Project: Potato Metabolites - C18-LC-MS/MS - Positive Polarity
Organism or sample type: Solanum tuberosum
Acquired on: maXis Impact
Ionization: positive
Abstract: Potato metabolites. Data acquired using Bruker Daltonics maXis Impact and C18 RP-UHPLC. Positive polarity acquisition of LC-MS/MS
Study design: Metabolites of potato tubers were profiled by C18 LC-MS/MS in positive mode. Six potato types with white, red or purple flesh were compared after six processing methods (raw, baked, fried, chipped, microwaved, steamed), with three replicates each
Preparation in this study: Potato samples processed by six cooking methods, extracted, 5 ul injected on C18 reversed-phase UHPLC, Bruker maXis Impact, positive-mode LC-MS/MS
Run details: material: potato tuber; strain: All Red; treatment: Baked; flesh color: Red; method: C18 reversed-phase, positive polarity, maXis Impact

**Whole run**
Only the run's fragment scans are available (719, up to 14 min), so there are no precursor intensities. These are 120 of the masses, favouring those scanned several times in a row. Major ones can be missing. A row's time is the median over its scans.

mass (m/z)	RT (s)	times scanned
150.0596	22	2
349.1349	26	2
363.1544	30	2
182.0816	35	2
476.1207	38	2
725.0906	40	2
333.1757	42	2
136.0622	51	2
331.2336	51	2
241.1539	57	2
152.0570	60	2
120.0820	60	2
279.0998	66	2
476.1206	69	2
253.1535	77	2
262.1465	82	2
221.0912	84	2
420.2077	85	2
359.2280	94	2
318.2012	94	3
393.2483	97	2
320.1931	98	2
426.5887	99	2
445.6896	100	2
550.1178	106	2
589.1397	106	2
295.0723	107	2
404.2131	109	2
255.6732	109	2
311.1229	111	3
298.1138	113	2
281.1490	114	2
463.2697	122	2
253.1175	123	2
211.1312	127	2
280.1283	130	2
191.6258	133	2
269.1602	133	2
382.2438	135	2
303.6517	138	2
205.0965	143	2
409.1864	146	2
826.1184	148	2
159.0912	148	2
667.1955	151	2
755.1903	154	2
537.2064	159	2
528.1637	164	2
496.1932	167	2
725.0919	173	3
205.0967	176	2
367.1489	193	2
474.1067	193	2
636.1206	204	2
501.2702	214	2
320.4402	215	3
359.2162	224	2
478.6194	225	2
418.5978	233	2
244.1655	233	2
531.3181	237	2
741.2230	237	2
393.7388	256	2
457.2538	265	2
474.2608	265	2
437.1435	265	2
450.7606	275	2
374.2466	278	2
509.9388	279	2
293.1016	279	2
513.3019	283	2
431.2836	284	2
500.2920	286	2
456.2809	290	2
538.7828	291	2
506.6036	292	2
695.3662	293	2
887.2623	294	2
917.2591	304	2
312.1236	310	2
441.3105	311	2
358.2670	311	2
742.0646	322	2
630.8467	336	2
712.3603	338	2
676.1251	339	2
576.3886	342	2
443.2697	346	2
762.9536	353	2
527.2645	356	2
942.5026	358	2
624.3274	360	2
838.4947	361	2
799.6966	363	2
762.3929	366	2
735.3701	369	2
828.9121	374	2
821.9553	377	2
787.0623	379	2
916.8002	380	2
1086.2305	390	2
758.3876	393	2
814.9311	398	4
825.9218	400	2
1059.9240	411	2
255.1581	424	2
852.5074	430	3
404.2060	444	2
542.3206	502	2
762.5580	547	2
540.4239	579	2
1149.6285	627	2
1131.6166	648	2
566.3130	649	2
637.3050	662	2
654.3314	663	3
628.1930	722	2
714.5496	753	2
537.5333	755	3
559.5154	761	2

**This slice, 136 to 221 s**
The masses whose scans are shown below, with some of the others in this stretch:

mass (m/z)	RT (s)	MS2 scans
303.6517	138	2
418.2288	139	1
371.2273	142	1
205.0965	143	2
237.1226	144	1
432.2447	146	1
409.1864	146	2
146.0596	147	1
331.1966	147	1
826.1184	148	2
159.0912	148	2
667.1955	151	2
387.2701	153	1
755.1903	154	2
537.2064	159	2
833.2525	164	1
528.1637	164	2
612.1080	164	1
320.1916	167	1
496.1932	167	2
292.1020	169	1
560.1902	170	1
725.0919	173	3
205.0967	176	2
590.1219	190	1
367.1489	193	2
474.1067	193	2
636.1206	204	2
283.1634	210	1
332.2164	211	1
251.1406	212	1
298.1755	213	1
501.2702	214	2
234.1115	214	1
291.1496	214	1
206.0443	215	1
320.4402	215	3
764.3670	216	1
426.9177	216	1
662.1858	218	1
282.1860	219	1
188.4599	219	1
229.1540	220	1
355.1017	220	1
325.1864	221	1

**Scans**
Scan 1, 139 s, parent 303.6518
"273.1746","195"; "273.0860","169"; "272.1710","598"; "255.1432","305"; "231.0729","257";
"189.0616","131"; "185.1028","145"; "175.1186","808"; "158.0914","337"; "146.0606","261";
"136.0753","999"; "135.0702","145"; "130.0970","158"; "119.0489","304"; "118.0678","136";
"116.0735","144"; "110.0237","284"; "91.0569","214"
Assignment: Formula: undetermined. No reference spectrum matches.

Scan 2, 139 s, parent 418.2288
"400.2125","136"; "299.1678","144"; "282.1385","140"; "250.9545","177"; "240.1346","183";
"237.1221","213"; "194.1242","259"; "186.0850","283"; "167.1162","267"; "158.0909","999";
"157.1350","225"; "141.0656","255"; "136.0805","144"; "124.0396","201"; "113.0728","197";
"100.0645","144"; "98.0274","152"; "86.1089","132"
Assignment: By mass alone: 141.0656 C6H9N2O2+, 124.0396 C6H6NO2+. Formula: undetermined. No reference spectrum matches.

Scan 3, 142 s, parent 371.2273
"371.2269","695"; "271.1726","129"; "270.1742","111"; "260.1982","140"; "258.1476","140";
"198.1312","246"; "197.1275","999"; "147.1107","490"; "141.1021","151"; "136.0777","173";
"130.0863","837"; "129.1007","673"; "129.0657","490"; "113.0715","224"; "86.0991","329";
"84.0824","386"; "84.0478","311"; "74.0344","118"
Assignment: By mass alone: 130.0863 C6H12NO2+, 129.0657 C5H9N2O2+, 113.0715 C5H9N2O+. Formula: undetermined. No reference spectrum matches.

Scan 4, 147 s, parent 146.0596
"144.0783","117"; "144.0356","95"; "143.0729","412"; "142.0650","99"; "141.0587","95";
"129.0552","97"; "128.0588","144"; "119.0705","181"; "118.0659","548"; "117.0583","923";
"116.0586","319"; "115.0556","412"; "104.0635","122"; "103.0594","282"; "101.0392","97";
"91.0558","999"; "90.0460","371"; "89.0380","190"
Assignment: The ion is C9H8NO+. A better scan would help confirm this.

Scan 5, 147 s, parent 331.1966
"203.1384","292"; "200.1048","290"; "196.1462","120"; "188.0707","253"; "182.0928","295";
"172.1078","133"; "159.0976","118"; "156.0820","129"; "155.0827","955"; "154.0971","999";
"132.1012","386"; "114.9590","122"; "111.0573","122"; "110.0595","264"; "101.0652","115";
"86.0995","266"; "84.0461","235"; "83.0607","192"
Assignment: By mass alone: 172.1078 C7H14N3O2+, 154.0971 C7H12N3O+, 83.0607 C4H7N2+. Formula: undetermined. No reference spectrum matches.

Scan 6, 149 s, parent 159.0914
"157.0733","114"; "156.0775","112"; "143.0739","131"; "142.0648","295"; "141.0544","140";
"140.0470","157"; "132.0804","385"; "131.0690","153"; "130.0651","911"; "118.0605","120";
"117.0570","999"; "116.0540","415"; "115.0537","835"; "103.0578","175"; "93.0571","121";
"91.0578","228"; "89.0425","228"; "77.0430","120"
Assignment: Ion formula probably C10H11N2+. Possibly formed in the source. Confidence 0.87.
Peak assignments:
- 93.0571 C6H7N+•
- 115.0537 C9H7+
- 117.0570 C8H7N+•
- 130.0651 C9H8N+
- 132.0804 C9H10N+
- 142.0648 C10H8N+

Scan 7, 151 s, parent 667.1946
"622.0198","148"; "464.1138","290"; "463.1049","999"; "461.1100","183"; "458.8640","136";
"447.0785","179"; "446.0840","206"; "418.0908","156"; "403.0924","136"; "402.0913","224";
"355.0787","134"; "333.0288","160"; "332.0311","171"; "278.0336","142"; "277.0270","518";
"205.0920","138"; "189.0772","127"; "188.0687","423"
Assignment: Neutral losses: C8H13NO5 to 464.1138. Formula: undetermined. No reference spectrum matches.

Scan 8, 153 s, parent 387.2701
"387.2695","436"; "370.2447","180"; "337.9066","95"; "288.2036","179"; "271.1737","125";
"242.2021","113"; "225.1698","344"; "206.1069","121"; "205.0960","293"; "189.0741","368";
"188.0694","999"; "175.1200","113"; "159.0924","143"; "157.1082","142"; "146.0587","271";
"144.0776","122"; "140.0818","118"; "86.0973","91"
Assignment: Neutral losses: NH3 to 370.2447. By mass alone: 157.1082 C6H13N4O+, 140.0818 C6H10N3O+, 86.0973 C5H12N+. Formula: undetermined. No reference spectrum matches.

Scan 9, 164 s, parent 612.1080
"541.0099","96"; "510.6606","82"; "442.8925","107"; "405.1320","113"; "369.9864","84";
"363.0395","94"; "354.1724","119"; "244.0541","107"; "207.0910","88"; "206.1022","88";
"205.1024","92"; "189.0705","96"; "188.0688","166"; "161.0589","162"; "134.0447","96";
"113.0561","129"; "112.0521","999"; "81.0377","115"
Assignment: Ion formula probably C19H28N5O14P2+. Confidence 0.64.
Peak assignments:
- 134.0447 C4H8NO4+
- 206.1022 C8H16NO5+
- 207.0910 C14H11N2+
Chance of each structure for C19H27N5O14P2 [M+H]+:
- Cc1cn(C2CC(O)C(COP(=O)(O)OC3CC(n4ccc(N)nc4=O)OC3COP(=O)(O)O)O2)c(=O)[nH]c1=O: 0.07
- Cc1cn(C2CC(O)C(COP(=O)(O)OP(=O)(O)OCC3OC(n4ccc(N)nc4=O)CC3O)O2)c(=O)[nH]c1=O: 0.06
- Cc1cn(C2CC(OP(=O)(O)OCC3OC(n4ccc(N)nc4=O)CC3O)C(COP(=O)(O)O)O2)c(=O)[nH]c1=O: 0.05
- Cc1cn(C2CC(OP(=O)(O)OCC3OC(n4ccc(N)nc4=O)CC3OP(=O)(O)O)C(CO)O2)c(=O)[nH]c1=O: 0.04
- something else: 0.78

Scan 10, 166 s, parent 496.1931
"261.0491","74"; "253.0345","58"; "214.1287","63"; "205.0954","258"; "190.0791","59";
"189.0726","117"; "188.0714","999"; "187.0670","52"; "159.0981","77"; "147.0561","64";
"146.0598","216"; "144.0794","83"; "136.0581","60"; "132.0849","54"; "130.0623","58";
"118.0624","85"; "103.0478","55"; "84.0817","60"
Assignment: Ion C22H30N3O10+, likely [M+H]+ of C22H29N3O10; structure open. A better scan would help confirm this. Confidence 0.81.
Peak assignments:
- 84.0817 C5H10N+
- 146.0598 C9H8NO+
- 147.0561 C8H7N2O+
- 188.0714 C11H10NO2+
- 253.0345 C11H9O7+
- 261.0491 C12H9N2O5+

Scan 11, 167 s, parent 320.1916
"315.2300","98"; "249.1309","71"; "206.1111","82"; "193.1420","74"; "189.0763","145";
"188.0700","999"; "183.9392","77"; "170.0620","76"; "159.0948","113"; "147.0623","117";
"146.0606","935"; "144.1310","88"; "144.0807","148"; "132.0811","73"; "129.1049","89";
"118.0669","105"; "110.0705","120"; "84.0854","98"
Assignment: By mass alone: 110.0705 C5H8N3+. Formula: undetermined. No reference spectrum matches.

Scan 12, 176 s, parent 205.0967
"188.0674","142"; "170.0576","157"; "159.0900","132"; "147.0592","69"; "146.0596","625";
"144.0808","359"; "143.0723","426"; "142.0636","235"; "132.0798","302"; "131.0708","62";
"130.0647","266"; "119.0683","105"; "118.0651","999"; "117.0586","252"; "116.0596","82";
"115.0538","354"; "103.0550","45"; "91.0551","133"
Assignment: Ion C11H13N2O2+, likely [M+H]+ of C11H12N2O2; structure open. A better scan would help confirm this. Confidence 0.92.
Peak assignments:
- 91.0551 C7H7+
- 103.0550 C8H7+
- 115.0538 C9H7+
- 118.0651 C8H8N+
- 130.0647 C9H8N+
- 132.0798 C9H10N+
- 143.0723 C10H9N+•
- 144.0808 C10H10N+
- 146.0596 C9H8NO+

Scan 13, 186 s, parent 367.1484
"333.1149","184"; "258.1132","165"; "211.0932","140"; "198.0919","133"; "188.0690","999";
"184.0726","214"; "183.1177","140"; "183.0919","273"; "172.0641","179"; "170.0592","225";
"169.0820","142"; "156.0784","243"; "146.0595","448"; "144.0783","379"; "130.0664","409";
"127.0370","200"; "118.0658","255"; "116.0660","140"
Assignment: Ion formula probably C17H23N2O7+. Confidence 0.80.
Peak assignments:
- 118.0658 C8H8N+
- 146.0595 C9H8NO+
- 169.0820 C4H13N2O5+
- 170.0592 C11H8NO+
- 183.0919 C12H11N2+
- 183.1177 C14H15+
- 198.0919 C13H12NO+
- 211.0932 C6H15N2O6+
- 258.1132 C15H16NO3+

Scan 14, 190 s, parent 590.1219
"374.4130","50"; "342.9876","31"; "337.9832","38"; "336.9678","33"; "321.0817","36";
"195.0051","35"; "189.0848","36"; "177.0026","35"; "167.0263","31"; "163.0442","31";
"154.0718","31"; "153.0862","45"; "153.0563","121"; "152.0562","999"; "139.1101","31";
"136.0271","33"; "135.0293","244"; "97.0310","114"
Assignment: Ion C19H25N7O13P+, likely [M+H]+ of C19H24N7O13P; structure open. Confidence 0.87.
Peak assignments:
- 153.0563 C11H7N+•
- 153.0862 C4H13N2O4+
Chance of each structure for C19H24N7O13P [M+H]+:
- Nc1nc2c(ncn2C2OC(CO)C(OP(=O)(O)OCC3OC(n4ccc(=O)[nH]c4=O)C(O)C3O)C2O)c(=O)[nH]1: 0.10
- N=c1nc(O)c2ncn(C3OC(COP(=O)(O)OC4C(O)C(CO)OC4n4ccc(O)nc4=O)C(O)C3O)c2[nH]1: 0.06
- Nc1nc2c(ncn2C2OC(COP(=O)(O)OC3C(CO)OC(n4ccc(=O)[nH]c4=O)C3O)C(O)C2O)c(=O)[nH]1: 0.05
- Nc1nc2c(ncn2C2OC(COP(=O)(O)OCC3OC(n4ccc(=O)[nH]c4=O)C(O)C3O)C(O)C2O)c(=O)[nH]1: 0.04
- something else: 0.75

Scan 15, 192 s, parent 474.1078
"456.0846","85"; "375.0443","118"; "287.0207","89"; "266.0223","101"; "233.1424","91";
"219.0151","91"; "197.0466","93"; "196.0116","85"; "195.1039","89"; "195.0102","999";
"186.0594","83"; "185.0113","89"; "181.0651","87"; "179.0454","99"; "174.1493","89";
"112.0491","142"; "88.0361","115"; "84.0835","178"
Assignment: By mass alone: 174.1493 C9H20NO2+. Formula: undetermined. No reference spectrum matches.

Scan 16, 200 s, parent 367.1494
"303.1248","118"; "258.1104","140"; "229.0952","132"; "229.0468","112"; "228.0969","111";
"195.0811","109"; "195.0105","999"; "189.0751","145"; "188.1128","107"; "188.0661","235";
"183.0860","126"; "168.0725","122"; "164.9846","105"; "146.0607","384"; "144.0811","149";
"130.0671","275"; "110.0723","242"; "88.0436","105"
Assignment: Ion formula probably C17H23N2O7+. A better scan would help confirm this.

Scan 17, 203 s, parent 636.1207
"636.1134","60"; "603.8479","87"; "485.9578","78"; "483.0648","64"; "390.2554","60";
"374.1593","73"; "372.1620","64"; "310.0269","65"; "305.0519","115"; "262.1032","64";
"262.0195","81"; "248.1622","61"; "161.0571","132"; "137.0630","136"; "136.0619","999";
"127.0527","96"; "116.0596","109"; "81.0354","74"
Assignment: Ion C20H28N7O13P2+, likely [M+H]+ of C20H27N7O13P2; structure open. Confidence 0.74. Class: Pyrimidine nucleotides.
Peak assignments:
- 127.0527 C3H12O3P+
- 136.0619 C5H6N5+
- 161.0571 C6H5N6+
- 374.1593 C14H25N5O5P+
Chance of each structure for C20H27N7O13P2 [M+H]+:
- Cc1cn(C2CC(O)C(COP(=O)(O)OC3CC(n4cnc5c(N)ncnc54)OC3COP(=O)(O)O)O2)c(=O)[nH]c1=O: 0.39
- Cc1cn(C2CC(OP(=O)(O)OCC3OC(n4cnc5c(N)ncnc54)CC3O)C(COP(=O)(O)O)O2)c(=O)[nH]c1=O: 0.05
- Cc1cn(C2CC(OP(=O)(O)O)C(COP(=O)(O)OC3CC(n4cnc5c(N)ncnc54)OC3CO)O2)c(=O)[nH]c1=O: 0.03
- Cc1cn(C2CCC(C(OP(=O)(O)O)C3C(O)C(COP(=O)(O)O)OC3n3cnc4c(N)ncnc43)O2)c(=O)[nH]c1=O: 0.03
- something else: 0.50

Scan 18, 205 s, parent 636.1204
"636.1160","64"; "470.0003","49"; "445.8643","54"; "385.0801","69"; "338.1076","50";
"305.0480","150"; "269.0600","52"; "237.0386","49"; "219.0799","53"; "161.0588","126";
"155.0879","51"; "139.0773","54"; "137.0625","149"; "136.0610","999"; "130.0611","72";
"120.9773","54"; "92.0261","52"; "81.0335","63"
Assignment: Ion formula probably C20H28N7O13P2+. Confidence 0.64.
Peak assignments:
- 81.0335 C5H5O+
- 130.0611 C4H8N3O2+
- 636.1160 C20H28N7O13P2+ precursor
Chance of each structure for C20H27N7O13P2 [M+H]+:
- Cc1cn(C2CC(O)C(COP(=O)(O)OC3CC(n4cnc5c(N)ncnc54)OC3COP(=O)(O)O)O2)c(=O)[nH]c1=O: 0.39
- something else: 0.61

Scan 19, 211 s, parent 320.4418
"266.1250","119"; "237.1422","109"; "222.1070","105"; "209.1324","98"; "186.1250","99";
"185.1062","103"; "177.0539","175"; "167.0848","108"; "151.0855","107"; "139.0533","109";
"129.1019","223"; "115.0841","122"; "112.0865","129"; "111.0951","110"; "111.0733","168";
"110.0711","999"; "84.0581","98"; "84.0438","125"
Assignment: By mass alone: 112.0865 C5H10N3+, 110.0711 C5H8N3+, 84.0438 C4H6NO+. Possible markers: 110.0711 (histidine immonium). Formula: undetermined. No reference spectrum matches.

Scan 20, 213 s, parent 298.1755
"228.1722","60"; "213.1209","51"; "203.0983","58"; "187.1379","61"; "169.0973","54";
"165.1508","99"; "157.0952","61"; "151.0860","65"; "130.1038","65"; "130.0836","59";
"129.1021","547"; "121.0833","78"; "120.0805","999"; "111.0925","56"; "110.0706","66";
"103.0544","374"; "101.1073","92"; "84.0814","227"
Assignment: Ion formula probably C14H24N3O4+. This ion alone may not settle the call. Confidence 0.62.
Peak assignments:
- 84.0814 C5H10N+
- 101.1073 C5H13N2+
- 103.0544 C8H7+
- 110.0706 C5H8N3+
- 111.0925 C6H11N2+
- 151.0860 C8H11N2O+
- 169.0973 C8H13N2O2+

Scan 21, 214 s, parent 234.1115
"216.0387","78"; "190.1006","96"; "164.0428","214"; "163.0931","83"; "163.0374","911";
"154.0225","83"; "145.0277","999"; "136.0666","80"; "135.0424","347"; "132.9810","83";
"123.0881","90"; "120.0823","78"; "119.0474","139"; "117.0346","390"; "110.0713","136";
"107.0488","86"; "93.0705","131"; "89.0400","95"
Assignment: Ion formula probably C13H16NO3+.

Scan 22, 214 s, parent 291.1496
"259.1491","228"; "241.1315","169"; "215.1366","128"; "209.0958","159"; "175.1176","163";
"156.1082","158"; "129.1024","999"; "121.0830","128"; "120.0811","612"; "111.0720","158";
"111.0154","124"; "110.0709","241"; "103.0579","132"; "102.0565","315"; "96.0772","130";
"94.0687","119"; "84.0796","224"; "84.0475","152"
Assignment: By mass alone: 110.0709 C5H8N3+. Possible markers: 110.0709 (histidine immonium). Formula: undetermined. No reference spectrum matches.

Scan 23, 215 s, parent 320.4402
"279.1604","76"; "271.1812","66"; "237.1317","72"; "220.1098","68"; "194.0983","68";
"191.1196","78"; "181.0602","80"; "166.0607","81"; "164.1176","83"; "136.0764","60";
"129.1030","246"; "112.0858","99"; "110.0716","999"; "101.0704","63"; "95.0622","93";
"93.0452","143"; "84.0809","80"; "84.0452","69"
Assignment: By mass alone: 101.0704 C4H9N2O+, 84.0809 C5H10N+, 84.0452 C4H6NO+. Formula: undetermined. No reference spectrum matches.

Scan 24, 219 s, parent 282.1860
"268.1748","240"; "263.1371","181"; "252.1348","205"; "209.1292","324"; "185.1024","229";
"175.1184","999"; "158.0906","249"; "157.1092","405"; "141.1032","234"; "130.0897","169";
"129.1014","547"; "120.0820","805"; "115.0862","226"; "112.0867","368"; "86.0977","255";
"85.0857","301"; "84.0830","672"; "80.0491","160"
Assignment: By mass alone: 80.0491 C5H6N+. Formula: undetermined. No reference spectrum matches.

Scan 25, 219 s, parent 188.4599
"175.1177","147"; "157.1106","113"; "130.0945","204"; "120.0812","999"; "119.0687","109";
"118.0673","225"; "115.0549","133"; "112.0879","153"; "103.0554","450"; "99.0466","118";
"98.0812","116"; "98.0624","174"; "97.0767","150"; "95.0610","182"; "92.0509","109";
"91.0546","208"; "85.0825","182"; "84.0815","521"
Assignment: Formula: undetermined. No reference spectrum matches.

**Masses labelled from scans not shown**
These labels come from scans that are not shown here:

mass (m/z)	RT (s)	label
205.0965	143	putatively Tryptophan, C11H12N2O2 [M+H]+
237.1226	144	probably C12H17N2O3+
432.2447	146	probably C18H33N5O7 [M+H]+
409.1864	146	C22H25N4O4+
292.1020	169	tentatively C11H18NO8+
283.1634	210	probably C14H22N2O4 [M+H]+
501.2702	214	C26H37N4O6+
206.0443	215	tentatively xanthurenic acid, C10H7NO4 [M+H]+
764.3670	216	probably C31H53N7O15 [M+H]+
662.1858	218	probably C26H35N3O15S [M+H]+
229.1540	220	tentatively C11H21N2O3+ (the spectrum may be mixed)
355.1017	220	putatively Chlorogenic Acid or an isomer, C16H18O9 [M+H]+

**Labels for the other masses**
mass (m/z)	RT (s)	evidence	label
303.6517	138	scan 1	unknown
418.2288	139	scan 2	unknown
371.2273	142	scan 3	unknown
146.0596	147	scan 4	probably C9H8NO+
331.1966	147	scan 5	unknown
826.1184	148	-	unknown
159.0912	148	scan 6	tentatively C10H11N2+
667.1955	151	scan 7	unknown
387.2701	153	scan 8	unknown
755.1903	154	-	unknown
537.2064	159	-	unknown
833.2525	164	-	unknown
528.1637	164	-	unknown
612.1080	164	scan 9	tentatively C19H28N5O14P2+
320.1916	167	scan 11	unknown
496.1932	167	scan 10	probably C22H29N3O10 [M+H]+
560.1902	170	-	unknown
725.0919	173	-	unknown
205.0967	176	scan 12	probably C11H12N2O2 [M+H]+
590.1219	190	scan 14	probably C19H24N7O13P [M+H]+
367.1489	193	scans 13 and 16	tentatively C17H23N2O7+
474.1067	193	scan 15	unknown
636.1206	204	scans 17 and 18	probably C20H27N7O13P2 [M+H]+
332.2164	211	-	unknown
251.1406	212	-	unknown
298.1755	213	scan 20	tentatively C14H24N3O4+
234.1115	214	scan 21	tentatively C13H16NO3+
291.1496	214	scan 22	unknown
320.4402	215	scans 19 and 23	unknown
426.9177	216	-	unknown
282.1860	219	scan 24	unknown
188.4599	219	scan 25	unknown
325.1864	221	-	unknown